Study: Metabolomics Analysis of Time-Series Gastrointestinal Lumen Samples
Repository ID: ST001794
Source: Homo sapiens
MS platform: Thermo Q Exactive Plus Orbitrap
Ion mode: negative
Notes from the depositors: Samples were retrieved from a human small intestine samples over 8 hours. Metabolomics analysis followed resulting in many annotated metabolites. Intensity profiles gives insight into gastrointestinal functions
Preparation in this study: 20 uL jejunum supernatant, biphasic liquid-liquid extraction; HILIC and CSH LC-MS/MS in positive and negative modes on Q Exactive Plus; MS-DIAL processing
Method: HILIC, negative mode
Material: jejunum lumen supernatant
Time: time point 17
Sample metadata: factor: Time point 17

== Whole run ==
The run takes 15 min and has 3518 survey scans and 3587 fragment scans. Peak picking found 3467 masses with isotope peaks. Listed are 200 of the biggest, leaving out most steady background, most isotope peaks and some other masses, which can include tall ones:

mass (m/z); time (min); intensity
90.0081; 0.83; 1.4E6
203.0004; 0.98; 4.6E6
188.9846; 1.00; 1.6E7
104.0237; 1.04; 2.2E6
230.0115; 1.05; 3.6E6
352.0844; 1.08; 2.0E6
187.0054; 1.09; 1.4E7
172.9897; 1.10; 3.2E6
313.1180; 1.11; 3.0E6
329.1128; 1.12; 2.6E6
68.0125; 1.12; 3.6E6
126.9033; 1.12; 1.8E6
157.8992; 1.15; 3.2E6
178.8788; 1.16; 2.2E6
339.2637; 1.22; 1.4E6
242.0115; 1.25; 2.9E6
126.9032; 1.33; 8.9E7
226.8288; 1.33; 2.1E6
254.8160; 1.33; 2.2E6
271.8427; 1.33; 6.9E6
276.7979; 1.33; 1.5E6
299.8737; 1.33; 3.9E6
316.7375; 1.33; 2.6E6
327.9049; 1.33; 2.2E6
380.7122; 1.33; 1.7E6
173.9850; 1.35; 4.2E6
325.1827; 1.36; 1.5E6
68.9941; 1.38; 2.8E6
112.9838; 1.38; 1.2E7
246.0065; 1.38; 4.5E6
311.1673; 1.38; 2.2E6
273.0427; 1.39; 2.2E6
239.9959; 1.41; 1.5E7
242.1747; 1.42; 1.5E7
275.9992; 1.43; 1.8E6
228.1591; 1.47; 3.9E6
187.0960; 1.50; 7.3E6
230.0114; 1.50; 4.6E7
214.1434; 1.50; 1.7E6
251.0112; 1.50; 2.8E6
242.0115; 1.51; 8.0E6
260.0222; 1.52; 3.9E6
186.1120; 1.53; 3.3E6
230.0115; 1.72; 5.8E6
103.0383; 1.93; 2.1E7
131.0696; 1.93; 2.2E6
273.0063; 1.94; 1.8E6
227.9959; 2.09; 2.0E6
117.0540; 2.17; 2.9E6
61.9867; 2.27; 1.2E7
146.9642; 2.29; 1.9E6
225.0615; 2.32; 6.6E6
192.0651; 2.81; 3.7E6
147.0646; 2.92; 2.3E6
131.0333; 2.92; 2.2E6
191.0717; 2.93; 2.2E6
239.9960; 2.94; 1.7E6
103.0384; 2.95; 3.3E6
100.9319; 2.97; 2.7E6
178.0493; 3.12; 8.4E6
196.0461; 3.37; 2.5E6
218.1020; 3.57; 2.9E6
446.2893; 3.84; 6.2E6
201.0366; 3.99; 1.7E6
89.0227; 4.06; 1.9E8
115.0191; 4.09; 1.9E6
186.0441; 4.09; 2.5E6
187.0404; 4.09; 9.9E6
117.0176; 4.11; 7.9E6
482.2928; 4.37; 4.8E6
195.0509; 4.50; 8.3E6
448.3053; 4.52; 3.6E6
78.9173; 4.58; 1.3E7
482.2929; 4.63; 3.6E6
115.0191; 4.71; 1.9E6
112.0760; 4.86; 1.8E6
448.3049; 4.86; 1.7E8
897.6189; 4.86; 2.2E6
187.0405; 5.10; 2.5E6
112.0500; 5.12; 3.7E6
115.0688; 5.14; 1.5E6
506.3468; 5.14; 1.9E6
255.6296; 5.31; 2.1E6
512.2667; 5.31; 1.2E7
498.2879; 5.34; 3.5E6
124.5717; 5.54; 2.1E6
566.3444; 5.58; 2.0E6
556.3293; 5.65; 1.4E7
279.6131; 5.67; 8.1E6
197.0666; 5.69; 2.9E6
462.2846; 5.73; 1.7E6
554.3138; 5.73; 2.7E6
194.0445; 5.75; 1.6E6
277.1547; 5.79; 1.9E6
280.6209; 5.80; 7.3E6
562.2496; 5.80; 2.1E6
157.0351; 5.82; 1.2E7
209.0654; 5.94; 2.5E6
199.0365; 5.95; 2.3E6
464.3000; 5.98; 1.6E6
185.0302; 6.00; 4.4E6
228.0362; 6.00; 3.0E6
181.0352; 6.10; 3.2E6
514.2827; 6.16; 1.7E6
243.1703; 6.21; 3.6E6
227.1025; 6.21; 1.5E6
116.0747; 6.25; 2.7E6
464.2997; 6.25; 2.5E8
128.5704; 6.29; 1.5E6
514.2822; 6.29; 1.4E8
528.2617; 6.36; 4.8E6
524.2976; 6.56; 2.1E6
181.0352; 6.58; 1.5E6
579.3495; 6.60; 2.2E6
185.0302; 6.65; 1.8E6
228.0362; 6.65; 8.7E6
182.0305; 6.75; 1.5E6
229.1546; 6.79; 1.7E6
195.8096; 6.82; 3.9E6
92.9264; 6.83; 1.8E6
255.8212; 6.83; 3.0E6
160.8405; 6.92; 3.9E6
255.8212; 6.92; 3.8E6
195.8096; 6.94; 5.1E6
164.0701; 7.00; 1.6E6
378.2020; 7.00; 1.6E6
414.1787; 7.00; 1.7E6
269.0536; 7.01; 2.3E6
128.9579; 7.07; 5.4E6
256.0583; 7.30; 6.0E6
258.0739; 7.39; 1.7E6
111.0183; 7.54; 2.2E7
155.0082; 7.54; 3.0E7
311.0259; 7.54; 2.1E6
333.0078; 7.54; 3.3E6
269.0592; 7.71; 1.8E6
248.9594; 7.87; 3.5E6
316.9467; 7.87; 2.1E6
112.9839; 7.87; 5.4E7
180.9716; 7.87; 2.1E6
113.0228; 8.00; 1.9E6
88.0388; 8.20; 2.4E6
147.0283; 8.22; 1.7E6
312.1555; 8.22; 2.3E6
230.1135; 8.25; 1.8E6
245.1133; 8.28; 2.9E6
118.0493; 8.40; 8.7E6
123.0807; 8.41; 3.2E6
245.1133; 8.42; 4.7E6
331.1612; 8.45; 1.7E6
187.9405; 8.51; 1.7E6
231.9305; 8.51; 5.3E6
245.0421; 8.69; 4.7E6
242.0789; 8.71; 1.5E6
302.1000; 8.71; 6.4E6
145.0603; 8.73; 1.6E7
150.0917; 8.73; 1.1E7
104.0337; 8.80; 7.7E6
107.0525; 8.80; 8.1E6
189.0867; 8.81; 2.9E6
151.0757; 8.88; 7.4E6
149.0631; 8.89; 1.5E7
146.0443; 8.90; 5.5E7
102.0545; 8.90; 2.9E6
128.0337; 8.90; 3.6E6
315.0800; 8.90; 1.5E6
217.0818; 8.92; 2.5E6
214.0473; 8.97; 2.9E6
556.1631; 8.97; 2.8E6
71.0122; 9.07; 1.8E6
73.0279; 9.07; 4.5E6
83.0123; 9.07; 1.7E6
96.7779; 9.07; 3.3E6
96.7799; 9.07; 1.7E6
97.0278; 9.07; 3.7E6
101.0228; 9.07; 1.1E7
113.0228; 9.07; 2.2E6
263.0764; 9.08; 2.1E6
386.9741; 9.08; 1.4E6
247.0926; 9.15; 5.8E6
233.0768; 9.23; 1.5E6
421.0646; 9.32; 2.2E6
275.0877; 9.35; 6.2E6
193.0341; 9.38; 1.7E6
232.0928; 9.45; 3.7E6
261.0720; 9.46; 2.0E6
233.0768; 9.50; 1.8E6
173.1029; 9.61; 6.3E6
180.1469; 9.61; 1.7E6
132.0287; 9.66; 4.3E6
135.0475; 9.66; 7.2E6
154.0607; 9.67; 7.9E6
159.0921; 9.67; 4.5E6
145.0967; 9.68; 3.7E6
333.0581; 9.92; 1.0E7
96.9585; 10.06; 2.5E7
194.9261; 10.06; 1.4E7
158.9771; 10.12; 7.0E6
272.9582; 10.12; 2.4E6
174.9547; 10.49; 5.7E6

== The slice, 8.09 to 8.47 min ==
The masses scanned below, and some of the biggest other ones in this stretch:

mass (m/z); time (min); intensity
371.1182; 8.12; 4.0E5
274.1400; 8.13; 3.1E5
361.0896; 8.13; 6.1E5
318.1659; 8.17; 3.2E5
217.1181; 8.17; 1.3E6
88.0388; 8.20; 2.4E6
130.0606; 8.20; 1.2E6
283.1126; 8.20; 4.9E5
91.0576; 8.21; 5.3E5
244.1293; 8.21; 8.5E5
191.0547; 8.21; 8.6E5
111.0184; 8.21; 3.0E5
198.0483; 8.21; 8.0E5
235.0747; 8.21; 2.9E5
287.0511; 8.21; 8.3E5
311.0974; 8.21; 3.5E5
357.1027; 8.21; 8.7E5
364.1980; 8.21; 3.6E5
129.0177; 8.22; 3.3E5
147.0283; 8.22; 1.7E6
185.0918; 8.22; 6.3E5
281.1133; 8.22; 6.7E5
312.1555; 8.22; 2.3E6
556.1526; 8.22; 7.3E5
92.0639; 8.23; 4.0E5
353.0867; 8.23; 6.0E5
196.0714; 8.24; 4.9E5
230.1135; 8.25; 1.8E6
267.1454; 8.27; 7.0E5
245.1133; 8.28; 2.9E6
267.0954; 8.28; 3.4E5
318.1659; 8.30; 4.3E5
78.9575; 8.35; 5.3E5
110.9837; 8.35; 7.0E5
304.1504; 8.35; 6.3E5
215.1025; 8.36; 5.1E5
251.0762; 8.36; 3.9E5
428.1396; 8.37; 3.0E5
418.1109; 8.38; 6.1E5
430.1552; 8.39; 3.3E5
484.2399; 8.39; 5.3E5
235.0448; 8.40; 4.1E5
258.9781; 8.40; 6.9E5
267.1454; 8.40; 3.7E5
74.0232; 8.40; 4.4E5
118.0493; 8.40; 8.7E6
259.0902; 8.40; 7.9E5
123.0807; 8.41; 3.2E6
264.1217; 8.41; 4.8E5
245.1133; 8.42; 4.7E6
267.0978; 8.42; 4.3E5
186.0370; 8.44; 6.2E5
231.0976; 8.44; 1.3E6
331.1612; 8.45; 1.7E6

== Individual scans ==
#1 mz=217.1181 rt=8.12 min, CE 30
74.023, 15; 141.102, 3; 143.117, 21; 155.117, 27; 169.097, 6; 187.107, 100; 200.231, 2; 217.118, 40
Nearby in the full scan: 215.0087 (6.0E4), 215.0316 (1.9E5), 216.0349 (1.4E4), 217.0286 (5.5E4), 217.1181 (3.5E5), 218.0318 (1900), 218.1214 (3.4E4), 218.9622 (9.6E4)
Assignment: Ion C9H17N2O4-, likely [M-H]- of C9H18N2O4; structure open. Confidence 0.99. Class: Carboxylic acids and derivatives.
Peak formulas, by exact mass: 74.023: C2H4NO2-; 143.117: C7H15N2O-; 155.117: C8H15N2O-; 169.097: C8H13N2O2-; 187.107: C8H15N2O3-; 217.118: C9H17N2O4- (precursor)
Structure candidates for C9H18N2O4 [M-H]-, most likely first: Leu-Ser, CC(C)CC(N)C(=O)NC(CO)C(=O)O, p=0.16; isoleucylserine, CCC(C)C(N)C(=O)NC(CO)C(=O)O, p=0.11; other, p=0.73

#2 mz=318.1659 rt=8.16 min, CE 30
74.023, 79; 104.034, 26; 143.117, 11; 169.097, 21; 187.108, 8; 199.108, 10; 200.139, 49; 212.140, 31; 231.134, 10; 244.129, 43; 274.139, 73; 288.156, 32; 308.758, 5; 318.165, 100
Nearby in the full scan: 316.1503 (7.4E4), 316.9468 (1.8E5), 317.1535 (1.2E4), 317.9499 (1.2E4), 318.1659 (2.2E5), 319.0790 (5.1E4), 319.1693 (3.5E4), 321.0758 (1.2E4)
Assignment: The ion is C13H24N3O6-. Confidence 1.00. Class: Polypeptides.
Peak formulas, by exact mass: 74.023: C2H4NO2-; 104.034: C3H6NO3-; 143.117: C7H15N2O-; 169.097: C8H13N2O2-; 187.108: C8H15N2O3-; 199.108: C9H15N2O3-; 200.139: C9H18N3O2-; 231.134: C10H19N2O4-; 288.156: C12H22N3O5-; 318.165: C13H24N3O6- (precursor)

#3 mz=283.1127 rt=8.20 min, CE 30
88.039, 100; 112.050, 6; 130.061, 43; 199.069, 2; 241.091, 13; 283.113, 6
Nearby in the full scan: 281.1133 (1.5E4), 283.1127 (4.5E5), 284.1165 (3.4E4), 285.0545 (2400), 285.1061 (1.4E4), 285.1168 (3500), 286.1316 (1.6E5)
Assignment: By mass alone: 88.039 C3H6NO2-.

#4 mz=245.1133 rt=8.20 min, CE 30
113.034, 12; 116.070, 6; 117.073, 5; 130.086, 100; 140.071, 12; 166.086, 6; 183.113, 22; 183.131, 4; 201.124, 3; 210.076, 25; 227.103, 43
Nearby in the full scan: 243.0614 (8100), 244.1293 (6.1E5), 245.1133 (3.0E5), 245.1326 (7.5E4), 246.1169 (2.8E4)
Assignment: Ion C10H17N2O5-, likely [M-H]- of C10H18N2O5; structure open. Confidence 0.99. Class: Carboxylic acids and derivatives.
Peak formulas, by exact mass: 113.034: C4H5N2O2-; 116.070: C5H10NO2-; 130.086: C6H12NO2-; 140.071: C7H10NO2-; 166.086: C9H12NO2-; 183.113: C9H15N2O2-; 210.076: C10H12NO4-; 227.103: C10H15N2O4-
Structure candidates for C10H18N2O5 [M-H]-, most likely first: aspartylleucine, CC(C)CC(NC(=O)C(N)CC(=O)O)C(=O)O, p=0.16; Asp-Ile, CCC(C)C(NC(=O)C(N)CC(=O)O)C(=O)O, p=0.14; other, p=0.70

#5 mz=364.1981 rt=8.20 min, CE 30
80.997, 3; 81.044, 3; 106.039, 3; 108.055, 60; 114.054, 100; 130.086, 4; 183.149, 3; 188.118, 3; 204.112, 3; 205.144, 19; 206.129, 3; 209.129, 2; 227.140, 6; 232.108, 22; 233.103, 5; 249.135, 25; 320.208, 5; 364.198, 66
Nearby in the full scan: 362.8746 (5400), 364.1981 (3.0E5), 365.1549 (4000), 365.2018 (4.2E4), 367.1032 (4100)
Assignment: Ion formula probably C17H26N5O4-. Confidence 0.52.
Peak formulas, by exact mass: 108.055: C5H6N3-; 114.054: C5H8NO2-; 130.086: C6H12NO2-; 205.144: C11H17N4-; 320.208: C16H26N5O2-; 364.198: C17H26N5O4- (precursor)

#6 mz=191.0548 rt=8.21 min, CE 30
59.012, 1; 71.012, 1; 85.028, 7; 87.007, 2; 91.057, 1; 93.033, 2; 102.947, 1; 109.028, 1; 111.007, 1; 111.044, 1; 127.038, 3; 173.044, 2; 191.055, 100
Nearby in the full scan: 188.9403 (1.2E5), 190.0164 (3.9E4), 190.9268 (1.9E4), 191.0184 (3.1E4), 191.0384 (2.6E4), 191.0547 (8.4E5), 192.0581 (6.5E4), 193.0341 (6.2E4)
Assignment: [M-H]-, C7H12O6, O=C(O)C1(O)CC(O)C(O)C(O)C1, Quinic acid [level 2]. Compound class: Organooxygen compounds.
Peak formulas, by exact mass: 59.012: C2H3O2- acetate or sugar cross-ring ion; 71.012: C3H3O2-; 85.028: C4H5O2-; 87.007: C3H3O3-; 93.033: C6H5O-; 109.028: C6H5O2-; 111.044: C6H7O2-; 127.038: C6H7O3-; 173.044: C7H9O5-; 191.055: C7H11O6- (precursor)

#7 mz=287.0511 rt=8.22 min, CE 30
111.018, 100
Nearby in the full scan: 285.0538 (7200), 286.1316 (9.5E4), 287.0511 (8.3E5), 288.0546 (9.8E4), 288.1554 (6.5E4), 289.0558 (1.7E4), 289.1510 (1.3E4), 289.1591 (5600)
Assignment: Ion formula probably C10H11N2O8-. This scan alone may not settle the call. Confidence 0.81.
Peak formulas, by exact mass: 111.018: C4H3N2O2-

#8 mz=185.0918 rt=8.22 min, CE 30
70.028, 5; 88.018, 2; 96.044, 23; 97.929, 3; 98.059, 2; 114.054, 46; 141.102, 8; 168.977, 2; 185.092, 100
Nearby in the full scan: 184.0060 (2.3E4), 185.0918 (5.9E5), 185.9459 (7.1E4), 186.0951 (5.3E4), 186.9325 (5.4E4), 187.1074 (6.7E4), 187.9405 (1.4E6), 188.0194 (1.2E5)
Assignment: The ion is C8H13N2O3-. Confidence 0.96. Class: Carboxylic acids and derivatives.
Peak formulas, by exact mass: 70.028: C3H4NO-; 96.044: C5H6NO-; 98.059: C5H8NO-; 114.054: C5H8NO2-; 141.102: C7H13N2O-; 185.092: C8H13N2O3- (precursor)

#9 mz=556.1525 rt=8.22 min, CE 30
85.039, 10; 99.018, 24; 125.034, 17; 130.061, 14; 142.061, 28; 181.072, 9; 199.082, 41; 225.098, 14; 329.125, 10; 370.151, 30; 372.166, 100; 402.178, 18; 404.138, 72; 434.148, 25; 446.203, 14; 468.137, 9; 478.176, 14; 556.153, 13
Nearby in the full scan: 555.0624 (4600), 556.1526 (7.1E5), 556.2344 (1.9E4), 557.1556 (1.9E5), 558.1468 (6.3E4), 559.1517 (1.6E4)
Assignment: By mass alone: 99.018 C3H3N2O2-, 85.039 C3H5N2O-.

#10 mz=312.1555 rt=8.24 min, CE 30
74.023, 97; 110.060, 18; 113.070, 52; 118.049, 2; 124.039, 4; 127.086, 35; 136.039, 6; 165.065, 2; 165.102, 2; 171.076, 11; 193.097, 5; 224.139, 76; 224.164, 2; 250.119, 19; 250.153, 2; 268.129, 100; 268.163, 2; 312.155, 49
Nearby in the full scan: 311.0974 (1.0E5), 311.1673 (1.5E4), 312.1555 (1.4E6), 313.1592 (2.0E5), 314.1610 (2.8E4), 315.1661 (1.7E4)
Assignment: The ion is C14H22N3O5-. Confidence 1.00.
Peak formulas, by exact mass: 74.023: C2H4NO2-; 110.060: C6H8NO-; 113.070: C5H9N2O-; 124.039: C6H6NO2-; 127.086: C6H11N2O-; 136.039: C7H6NO2-; 171.076: C7H11N2O3-; 193.097: C10H13N2O2-; 312.155: C14H22N3O5- (precursor)

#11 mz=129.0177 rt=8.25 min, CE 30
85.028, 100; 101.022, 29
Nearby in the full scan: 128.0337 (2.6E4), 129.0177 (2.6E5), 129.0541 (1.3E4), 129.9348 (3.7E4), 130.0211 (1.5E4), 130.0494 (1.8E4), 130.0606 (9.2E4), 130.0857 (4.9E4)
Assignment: Ion C5H5O4-, likely [M-H]- of C5H6O4; structure open. Confidence 0.80.
Peak formulas, by exact mass: 85.028: C4H5O2-; 101.022: C4H5O3-

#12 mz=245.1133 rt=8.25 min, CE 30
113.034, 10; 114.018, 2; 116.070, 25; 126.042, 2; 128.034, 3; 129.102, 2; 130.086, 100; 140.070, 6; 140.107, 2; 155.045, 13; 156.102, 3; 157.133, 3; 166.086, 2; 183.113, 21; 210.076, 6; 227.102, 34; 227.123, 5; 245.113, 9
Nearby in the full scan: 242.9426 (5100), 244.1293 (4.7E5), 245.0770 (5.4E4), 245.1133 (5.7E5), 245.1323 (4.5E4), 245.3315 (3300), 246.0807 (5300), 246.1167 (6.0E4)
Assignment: Ion C10H17N2O5-, likely [M-H]- of C10H18N2O5; structure open. Confidence 0.97. Class: Carboxylic acids and derivatives.
Peak formulas, by exact mass: 113.034: C4H5N2O2-; 116.070: C5H10NO2-; 130.086: C6H12NO2-; 140.070: C7H10NO2-; 155.045: C6H7N2O3-; 183.113: C9H15N2O2-; 210.076: C10H12NO4-; 227.102: C10H15N2O4-; 245.113: C10H17N2O5- (precursor)
Structure candidates for C10H18N2O5 [M-H]-, most likely first: aspartylleucine, CC(C)CC(NC(=O)C(N)CC(=O)O)C(=O)O, p=0.16; Asp-Ile, CCC(C)C(NC(=O)C(N)CC(=O)O)C(=O)O, p=0.14; other, p=0.70

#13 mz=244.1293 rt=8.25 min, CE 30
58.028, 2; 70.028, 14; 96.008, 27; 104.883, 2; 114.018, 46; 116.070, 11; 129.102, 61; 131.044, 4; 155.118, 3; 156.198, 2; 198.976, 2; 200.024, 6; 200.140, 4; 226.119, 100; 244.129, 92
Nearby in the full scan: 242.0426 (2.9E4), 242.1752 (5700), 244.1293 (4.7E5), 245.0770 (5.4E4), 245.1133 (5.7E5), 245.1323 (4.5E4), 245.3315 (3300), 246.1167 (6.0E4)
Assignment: The ion is C10H18N3O4-. Confidence 1.00. Class: Carboxylic acids and derivatives.
Peak formulas, by exact mass: 70.028: C3H4NO-; 96.008: C4H2NO2-; 114.018: C4H4NO3-; 116.070: C5H10NO2-; 129.102: C6H13N2O-; 131.044: C4H7N2O3-; 226.119: C10H16N3O3-; 244.129: C10H18N3O4- (precursor)

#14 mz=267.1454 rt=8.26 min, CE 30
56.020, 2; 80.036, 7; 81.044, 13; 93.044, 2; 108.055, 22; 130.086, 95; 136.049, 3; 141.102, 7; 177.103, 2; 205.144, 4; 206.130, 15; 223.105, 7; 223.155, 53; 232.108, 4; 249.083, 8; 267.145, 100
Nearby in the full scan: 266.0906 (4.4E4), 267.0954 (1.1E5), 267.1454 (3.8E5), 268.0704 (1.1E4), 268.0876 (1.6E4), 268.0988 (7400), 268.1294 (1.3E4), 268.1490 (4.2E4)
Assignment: Ion C12H19N4O3-, likely [M-H]- of C12H20N4O3; structure open. Confidence 1.00. Class: Carboxylic acids and derivatives.
Peak formulas, by exact mass: 81.044: C4H5N2-; 108.055: C5H6N3-; 130.086: C6H12NO2-; 141.102: C7H13N2O-; 205.144: C11H17N4-; 223.105: C11H15N2O3-; 223.155: C11H19N4O-; 232.108: C12H14N3O2-; 267.145: C12H19N4O3- (precursor)
Structure candidates for C12H20N4O3 [M-H]-, most likely first: Histidinyl-Leucine, CC(C)CC(NC(=O)C(N)Cc1c[nH]cn1)C(=O)O, p=0.11; Histidinyl-Isoleucine, CCC(C)C(NC(=O)C(N)Cc1c[nH]cn1)C(=O)O, p=0.08; other, p=0.81

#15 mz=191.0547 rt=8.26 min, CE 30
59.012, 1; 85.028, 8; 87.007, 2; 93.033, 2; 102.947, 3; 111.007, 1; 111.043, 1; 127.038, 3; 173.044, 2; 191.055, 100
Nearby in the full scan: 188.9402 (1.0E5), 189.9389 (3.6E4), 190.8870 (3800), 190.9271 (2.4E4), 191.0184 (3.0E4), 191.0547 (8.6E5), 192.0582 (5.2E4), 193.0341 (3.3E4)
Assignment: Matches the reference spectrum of Quinic acid. Formula C7H12O6, ion [M-H]-, structure O=C(O)C1(O)CC(O)C(O)C(O)C1. Stereochemistry is not determined. Compound class: Organic oxygen compounds > Organooxygen compounds.
Peak formulas, by exact mass: 85.028: C4H5O2-; 87.007: C3H3O3-; 93.033: C6H5O-; 127.038: C6H7O3-; 173.044: C7H9O5-; 191.055: C7H11O6- (precursor)

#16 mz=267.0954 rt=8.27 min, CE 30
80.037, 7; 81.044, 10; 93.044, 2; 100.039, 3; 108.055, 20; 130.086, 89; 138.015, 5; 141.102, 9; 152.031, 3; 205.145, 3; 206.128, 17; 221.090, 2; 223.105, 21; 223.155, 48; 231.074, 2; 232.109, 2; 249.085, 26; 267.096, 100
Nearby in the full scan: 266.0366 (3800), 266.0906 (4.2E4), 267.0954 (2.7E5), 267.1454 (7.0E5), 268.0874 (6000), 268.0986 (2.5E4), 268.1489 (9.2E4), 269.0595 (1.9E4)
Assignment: Elutes with scan 4, and the two masses fit one molecule, C10H18N2O5, as [M-H]- there and [M+Na-2H]- here. [M+Na-2H]- of C10H18N2O5; probably Val-Glu, CC(C)C(N)C(=O)NC(CCC(=O)O)C(=O)O or a near isomer. Confidence 0.77. Class: Carboxylic acids and derivatives. This ion alone may not settle the call. The spectrum may be mixed.
Peak formulas, by exact mass: 81.044: C4H5N2-; 130.086: C6H12NO2-; 138.015: C4H5NNaO3-; 141.102: C7H13N2O-; 223.105: C9H16N2NaO3-; 249.085: C10H14N2NaO4-; 267.096: C10H16N2NaO5- (precursor)

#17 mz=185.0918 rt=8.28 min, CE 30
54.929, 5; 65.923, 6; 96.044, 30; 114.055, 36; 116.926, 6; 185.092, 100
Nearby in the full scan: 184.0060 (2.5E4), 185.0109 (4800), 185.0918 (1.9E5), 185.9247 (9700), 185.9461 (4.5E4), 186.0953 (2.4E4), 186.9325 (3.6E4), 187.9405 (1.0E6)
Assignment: The ion is C8H13N2O3-. Confidence 0.92.
Peak formulas, by exact mass: 96.044: C5H6NO-; 114.055: C5H8NO2-; 185.092: C8H13N2O3- (precursor)

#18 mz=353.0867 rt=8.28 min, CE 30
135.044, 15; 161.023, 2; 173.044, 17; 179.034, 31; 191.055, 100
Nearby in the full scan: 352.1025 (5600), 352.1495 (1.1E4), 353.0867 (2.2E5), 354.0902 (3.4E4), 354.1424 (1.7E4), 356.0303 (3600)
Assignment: Chlorogenic Acid, C16H18O9, [M-H]-, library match (level 2). SMILES O=C(C=Cc1ccc(O)c(O)c1)OC1CC(O)(C(=O)O)CC(O)C1O. (Organic oxygen compounds > Organooxygen compounds).
Peak formulas, by exact mass: 135.044: C8H7O2- from *C=Cc1ccc(O)c(O)c1; 161.023: C9H5O3- from *C(=O)C=Cc1ccc(O)c(O)c1; 173.044: C7H9O5- from *C1CC(O)(C(=O)O)CC(O)C1O; 179.034: C9H7O4- caffeate; 191.055: C7H11O6- quinate

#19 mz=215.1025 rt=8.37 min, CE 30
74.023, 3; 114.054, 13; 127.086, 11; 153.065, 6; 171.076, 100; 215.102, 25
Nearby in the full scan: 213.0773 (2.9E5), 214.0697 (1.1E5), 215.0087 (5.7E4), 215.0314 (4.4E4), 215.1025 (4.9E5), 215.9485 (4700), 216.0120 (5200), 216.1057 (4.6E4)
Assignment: [M-H]- of C9H16N2O4; probably prolylthreonine, CC(O)C(NC(=O)C1CCCN1)C(=O)O or a near isomer. Confidence 0.73. Class: Carboxylic acids and derivatives.
Peak formulas, by exact mass: 114.054: C5H8NO2-; 127.086: C6H11N2O-; 153.065: C7H9N2O2-; 171.076: C7H11N2O3-; 215.102: C9H15N2O4- (precursor)

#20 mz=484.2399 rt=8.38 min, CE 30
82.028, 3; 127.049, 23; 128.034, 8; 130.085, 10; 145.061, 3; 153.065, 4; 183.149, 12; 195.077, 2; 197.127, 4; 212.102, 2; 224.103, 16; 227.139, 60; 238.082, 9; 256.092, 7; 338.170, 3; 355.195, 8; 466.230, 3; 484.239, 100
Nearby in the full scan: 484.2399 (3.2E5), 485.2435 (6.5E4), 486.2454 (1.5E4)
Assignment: Precursor loses C5H7NO3 to 355.195.

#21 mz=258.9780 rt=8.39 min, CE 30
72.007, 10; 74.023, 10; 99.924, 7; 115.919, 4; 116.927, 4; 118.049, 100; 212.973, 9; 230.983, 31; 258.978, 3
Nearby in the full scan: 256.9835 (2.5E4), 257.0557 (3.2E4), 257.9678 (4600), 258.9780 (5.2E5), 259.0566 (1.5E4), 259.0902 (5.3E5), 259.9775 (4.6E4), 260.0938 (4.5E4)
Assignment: Precursor loses CO to 230.983. By mass alone: 72.007 C2H2NO2-. The spectrum may be mixed.

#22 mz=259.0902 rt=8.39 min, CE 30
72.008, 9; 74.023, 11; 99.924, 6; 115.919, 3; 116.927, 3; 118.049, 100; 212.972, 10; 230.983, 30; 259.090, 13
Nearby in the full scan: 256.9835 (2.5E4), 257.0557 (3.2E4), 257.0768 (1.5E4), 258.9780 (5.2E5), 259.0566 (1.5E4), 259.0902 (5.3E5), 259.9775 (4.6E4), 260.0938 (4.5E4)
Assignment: By mass alone: 118.049 C4H8NO3-, 74.023 C2H4NO2-, 72.008 C2H2NO2-. The spectrum may be mixed.

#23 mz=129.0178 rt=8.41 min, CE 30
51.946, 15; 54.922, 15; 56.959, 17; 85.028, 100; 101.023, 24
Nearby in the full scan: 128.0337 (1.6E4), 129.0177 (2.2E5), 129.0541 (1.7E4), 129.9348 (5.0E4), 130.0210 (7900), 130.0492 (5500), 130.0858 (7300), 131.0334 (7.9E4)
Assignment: Ion formula probably C5H5O4-. Possibly formed in the source. Confidence 0.55.
Peak formulas, by exact mass: 85.028: C4H5O2-; 101.023: C4H5O3-

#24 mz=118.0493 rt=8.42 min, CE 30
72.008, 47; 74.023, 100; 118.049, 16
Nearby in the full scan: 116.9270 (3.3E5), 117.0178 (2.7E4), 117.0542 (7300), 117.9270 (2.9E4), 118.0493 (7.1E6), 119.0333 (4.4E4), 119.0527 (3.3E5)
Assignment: Ion C4H8NO3-, likely [M-H]- of C4H9NO3; structure open. This scan alone may not settle the call. Confidence 0.84.
Peak formulas, by exact mass: 72.008: C2H2NO2-; 74.023: C2H4NO2-; 118.049: C4H8NO3- (precursor)
Structure candidates for C4H9NO3 [M-H]-, most likely first: threonine, CC(O)C(N)C(=O)O, p=0.08; 2,3-dihydroxybutanamide, CC(O)C(O)C(N)=O, p=0.07; O-methylserine, COCC(N)C(=O)O, p=0.04; other, p=0.81

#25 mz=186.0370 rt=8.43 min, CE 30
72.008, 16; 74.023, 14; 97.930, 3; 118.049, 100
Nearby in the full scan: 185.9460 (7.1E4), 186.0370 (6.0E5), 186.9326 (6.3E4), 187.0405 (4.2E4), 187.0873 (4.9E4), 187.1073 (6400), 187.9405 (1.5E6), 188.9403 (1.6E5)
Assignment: Ion formula probably C5H9NNaO5-. This ion alone may not settle the call. Confidence 0.67.
Peak formulas, by exact mass: 72.008: C2H2NO2-; 74.023: C2H4NO2-; 118.049: C4H8NO3-

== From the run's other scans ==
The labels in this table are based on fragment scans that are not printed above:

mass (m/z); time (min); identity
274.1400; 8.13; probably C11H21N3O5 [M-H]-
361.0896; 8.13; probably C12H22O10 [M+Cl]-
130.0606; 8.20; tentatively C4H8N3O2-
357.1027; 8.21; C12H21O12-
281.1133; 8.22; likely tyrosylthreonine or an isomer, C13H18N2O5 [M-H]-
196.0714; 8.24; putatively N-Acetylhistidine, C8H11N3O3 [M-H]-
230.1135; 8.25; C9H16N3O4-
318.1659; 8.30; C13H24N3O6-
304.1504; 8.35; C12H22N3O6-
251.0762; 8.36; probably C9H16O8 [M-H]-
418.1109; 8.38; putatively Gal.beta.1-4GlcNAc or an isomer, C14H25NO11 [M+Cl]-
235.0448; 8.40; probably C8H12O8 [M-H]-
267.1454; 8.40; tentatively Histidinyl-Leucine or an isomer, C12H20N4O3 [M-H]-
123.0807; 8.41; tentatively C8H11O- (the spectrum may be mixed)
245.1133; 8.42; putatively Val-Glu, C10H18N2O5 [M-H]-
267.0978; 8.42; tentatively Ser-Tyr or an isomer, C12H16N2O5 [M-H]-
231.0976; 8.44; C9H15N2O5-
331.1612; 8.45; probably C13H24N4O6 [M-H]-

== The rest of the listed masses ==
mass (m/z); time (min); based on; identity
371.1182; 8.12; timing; probably [M+HCOO]- of the molecule that gives 361.0896 (C12H22O10)
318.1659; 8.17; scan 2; C13H24N3O6-
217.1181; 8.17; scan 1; probably C9H18N2O4 [M-H]-
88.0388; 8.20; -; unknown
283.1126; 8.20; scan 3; unknown
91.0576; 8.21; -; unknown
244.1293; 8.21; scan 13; C10H18N3O4-
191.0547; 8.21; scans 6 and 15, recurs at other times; putatively Quinic acid, C7H12O6 [M-H]- (perhaps background, or a peak's tail)
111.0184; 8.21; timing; probably an in-source fragment of the molecule that gives 287.0511 (tentatively C10H11N2O8-)
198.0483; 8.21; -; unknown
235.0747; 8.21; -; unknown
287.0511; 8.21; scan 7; tentatively C10H11N2O8-
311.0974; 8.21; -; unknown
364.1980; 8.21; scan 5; tentatively C17H26N5O4-
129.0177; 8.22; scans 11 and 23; probably C5H6O4 [M-H]-
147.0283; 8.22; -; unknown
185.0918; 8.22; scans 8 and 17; C8H13N2O3-
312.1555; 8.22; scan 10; C14H22N3O5-
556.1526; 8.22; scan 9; unknown
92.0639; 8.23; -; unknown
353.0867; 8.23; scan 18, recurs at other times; putatively Chlorogenic Acid, C16H18O9 [M-H]- (perhaps background, or a peak's tail)
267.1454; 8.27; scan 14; probably C12H20N4O3 [M-H]-
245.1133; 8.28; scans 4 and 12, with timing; probably [M-H]- of the molecule that gives 267.0954 (likely Val-Glu or an isomer)
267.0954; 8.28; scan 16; likely Val-Glu or an isomer, C10H18N2O5 [M+Na-2H]- (the spectrum may be mixed)
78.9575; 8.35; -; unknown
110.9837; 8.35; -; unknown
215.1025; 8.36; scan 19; likely prolylthreonine or an isomer, C9H16N2O4 [M-H]-
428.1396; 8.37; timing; probably [M+HCOO]- of the molecule that gives 418.1109 (putatively Gal.beta.1-4GlcNAc or an isomer)
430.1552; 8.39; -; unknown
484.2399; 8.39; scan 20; unknown
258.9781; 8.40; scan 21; unknown
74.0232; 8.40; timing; probably an in-source fragment of the molecule that gives 118.0493 (C4H9NO3)
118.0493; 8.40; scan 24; probably C4H9NO3 [M-H]-
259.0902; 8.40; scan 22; unknown
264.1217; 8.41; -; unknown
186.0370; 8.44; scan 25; tentatively C5H9NNaO5-

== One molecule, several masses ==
- At 8.13 min, 2 masses probably come from one molecule, C12H22O10: 361.0896 [M+Cl]- and 371.1182 [M+HCOO]-.
- At 8.28 min, 2 masses probably come from one molecule, likely Val-Glu or an isomer (C10H18N2O5): 267.0954 [M+Na-2H]- and 245.1133 [M-H]-.
- At 8.38 min, 2 masses probably come from one molecule, putatively Gal.beta.1-4GlcNAc or an isomer (C14H25NO11): 418.1109 [M+Cl]- and 428.1396 [M+HCOO]-.
- At 8.40 min, 2 masses probably come from one molecule, C4H9NO3: 118.0493 [M-H]- and 74.0232 fragment.